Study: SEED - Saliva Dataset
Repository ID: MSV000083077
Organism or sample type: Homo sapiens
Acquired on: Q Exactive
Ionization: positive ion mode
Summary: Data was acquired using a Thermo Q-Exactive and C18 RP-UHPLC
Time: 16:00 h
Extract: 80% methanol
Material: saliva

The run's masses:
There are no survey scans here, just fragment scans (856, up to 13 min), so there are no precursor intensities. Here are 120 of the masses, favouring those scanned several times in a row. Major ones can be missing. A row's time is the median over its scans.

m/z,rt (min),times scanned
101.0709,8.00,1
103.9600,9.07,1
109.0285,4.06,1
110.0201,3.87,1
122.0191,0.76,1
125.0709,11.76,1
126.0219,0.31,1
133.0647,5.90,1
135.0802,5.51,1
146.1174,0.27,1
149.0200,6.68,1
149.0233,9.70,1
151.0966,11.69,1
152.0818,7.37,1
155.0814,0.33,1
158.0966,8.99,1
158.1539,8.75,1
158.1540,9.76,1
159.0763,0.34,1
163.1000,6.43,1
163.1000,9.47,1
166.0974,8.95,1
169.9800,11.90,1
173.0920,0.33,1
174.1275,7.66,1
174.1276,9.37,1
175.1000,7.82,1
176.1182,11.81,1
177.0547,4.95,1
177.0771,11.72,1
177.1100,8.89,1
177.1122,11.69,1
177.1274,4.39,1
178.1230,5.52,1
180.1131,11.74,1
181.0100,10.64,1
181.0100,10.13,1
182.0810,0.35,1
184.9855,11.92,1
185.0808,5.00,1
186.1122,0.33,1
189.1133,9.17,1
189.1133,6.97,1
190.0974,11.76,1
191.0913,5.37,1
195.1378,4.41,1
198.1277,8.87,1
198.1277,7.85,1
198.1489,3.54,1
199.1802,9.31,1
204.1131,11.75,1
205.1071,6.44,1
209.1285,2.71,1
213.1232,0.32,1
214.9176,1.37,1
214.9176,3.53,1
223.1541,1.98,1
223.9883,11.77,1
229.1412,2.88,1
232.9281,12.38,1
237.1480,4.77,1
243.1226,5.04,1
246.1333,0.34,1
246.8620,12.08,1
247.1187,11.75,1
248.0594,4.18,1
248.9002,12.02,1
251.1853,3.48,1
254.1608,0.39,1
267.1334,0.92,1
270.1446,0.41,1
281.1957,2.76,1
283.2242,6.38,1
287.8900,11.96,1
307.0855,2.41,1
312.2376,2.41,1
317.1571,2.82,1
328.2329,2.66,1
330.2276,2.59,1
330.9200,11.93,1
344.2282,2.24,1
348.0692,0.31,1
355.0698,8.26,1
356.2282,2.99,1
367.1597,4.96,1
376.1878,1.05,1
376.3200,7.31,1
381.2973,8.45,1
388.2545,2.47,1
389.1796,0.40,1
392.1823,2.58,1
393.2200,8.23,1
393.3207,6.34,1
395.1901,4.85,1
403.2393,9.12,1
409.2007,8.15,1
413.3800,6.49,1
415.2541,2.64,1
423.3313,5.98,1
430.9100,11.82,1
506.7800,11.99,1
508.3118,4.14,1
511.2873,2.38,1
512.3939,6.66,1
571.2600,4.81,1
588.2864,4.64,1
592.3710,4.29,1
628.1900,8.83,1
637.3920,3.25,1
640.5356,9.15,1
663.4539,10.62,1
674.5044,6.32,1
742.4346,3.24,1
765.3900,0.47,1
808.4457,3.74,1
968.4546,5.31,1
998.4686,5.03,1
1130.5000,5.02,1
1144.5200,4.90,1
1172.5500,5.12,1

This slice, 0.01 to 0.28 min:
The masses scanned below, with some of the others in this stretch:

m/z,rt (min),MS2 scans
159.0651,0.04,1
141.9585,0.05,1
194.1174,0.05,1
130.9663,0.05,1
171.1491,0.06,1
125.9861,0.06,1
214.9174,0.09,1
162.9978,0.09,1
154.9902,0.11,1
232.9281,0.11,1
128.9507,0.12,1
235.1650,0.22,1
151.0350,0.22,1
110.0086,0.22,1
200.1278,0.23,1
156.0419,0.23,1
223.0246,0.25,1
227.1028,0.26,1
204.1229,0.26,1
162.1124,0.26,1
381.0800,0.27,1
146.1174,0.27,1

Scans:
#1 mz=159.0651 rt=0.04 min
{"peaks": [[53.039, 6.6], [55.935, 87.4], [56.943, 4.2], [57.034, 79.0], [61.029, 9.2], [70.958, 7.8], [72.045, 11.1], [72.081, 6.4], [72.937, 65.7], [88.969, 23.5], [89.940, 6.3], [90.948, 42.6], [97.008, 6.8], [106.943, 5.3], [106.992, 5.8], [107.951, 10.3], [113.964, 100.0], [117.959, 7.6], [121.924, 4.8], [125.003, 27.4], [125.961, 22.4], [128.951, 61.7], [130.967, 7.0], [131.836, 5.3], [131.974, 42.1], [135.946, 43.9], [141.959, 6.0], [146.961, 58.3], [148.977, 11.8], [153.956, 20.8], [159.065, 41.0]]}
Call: Best ion formula, uncertain: C7H11O4+. This scan alone may not settle the call. Much of the strong signal is not assigned to this ion.

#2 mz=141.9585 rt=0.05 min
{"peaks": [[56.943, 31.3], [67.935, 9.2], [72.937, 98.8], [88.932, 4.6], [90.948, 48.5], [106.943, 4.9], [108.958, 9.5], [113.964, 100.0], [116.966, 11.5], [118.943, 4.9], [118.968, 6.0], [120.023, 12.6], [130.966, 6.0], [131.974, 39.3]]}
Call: Reads as inorganic or metal-containing ion. (p = 0.80)

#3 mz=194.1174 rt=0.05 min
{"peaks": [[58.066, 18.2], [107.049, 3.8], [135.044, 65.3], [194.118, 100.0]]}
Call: Losses from the precursor: C3H9N to 135.044. Peaks explained: 135.044 C8H7O2+, 107.049 C7H7O+, 58.066 C3H8N+. [M]+ of C11H16NO2; best candidate, uncertain: (4-carboxyphenyl)methyl-trimethylazanium, C[N+](C)(C)Cc1ccc(C(=O)O)cc1. (p = 0.58).
Ranked candidates for C11H16NO2 [M]+: (4-carboxyphenyl)methyl-trimethylazanium, C[N+](C)(C)Cc1ccc(C(=O)O)cc1: 0.58; (3-carboxyphenyl)methyl-trimethylazanium, C[N+](C)(C)Cc1cccc(C(=O)O)c1: 0.06; something else: 0.36

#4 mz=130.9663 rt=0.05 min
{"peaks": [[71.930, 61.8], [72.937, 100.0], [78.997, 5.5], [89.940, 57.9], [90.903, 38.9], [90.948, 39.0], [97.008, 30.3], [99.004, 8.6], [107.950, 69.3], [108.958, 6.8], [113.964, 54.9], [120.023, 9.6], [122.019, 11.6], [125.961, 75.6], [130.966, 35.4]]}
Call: Likely iron adduct ion: FeC2H5NO2+. (p = 0.97)

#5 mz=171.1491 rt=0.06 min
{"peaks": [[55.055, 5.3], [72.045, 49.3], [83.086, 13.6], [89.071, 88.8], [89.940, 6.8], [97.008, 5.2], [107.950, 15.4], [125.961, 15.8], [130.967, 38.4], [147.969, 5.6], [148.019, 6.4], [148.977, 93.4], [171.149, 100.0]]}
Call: Fragment formulas: 89.071 C3H9N2O+, 83.086 C6H11+, 72.045 C3H6NO+. Best ion formula, uncertain: C9H19N2O+.

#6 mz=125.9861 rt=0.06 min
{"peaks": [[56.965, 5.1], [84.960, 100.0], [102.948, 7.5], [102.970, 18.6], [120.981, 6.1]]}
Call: Likely calcium adduct ion: CaC3H4NO2+. (p = 0.65)

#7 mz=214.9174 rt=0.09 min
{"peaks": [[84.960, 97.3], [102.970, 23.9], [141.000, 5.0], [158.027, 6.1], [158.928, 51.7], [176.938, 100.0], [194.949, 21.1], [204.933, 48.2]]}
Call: Reads as inorganic or metal-containing ion. (p = 0.80)

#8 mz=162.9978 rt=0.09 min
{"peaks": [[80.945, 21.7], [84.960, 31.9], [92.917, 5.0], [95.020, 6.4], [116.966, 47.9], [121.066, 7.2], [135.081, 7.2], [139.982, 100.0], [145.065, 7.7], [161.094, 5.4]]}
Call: Reads as inorganic or metal-containing ion. (p = 0.80)

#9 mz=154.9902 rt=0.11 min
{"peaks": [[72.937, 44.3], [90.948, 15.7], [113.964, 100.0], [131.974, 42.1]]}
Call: Reads as inorganic or metal-containing ion. (p = 0.80)

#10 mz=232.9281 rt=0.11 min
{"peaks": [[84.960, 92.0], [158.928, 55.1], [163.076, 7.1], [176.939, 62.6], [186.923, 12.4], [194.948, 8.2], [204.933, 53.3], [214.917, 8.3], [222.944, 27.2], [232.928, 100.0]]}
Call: Reads as inorganic or metal-containing ion. (p = 0.80)

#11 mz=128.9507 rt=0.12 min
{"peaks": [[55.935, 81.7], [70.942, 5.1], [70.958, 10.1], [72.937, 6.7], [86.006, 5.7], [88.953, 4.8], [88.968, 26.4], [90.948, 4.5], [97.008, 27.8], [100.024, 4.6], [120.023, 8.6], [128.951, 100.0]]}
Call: Reads as inorganic or metal-containing ion. (p = 0.80)

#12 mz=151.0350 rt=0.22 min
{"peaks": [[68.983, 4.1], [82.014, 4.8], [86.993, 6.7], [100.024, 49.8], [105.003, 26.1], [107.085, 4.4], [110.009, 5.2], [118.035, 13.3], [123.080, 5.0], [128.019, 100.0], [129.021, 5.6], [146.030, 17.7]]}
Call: Likely magnesium adduct ion: MgC5H7N2O2+. (p = 0.79)

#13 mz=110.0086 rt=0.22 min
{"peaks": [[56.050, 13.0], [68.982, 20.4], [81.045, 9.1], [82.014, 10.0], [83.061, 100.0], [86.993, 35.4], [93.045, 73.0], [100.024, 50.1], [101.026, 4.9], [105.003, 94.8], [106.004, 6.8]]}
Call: Likely magnesium adduct ion: MgC3H4NO2+. (p = 0.80)

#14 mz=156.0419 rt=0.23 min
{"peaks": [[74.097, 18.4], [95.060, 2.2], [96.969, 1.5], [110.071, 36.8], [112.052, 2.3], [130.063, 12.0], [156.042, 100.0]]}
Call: Reads as inorganic or metal-containing ion. This scan alone may not settle the call. (p = 0.78)

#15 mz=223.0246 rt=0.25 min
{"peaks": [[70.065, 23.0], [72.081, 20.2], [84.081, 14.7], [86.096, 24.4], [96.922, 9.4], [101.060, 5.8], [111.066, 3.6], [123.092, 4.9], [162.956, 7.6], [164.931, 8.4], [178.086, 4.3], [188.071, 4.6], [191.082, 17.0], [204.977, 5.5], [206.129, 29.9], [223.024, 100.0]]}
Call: Low-mass fragments fit 111.066 C4H7N4+.

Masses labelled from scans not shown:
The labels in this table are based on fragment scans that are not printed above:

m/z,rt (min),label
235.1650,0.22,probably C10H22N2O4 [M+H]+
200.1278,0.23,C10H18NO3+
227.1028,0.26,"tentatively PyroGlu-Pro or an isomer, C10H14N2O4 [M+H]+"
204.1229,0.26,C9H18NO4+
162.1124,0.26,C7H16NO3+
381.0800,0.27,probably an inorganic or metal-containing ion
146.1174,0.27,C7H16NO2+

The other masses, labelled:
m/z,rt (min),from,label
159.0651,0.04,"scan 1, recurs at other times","tentatively C7H11O4+ (the spectrum may be mixed) (perhaps background, or a peak's tail)"
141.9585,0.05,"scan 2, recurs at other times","probably an inorganic or metal-containing ion (perhaps background, or a peak's tail)"
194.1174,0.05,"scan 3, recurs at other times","tentatively (4-carboxyphenyl)methyl-trimethylazanium, C11H16NO2 [M]+, usually a lab contaminant (perhaps background, or a peak's tail)"
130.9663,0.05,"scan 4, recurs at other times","probably an iron adduct ion (perhaps background, or a peak's tail)"
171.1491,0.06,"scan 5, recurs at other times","tentatively C9H19N2O+ (perhaps background, or a peak's tail)"
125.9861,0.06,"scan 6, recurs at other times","probably a calcium adduct ion (perhaps background, or a peak's tail)"
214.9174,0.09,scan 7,probably an inorganic or metal-containing ion
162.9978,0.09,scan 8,probably an inorganic or metal-containing ion
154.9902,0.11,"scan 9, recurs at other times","probably an inorganic or metal-containing ion (perhaps background, or a peak's tail)"
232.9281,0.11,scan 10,probably an inorganic or metal-containing ion
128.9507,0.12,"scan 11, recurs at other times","probably an inorganic or metal-containing ion (perhaps background, or a peak's tail)"
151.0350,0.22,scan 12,probably a magnesium adduct ion
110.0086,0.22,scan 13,probably a magnesium adduct ion
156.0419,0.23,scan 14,probably an inorganic or metal-containing ion
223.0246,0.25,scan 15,unassigned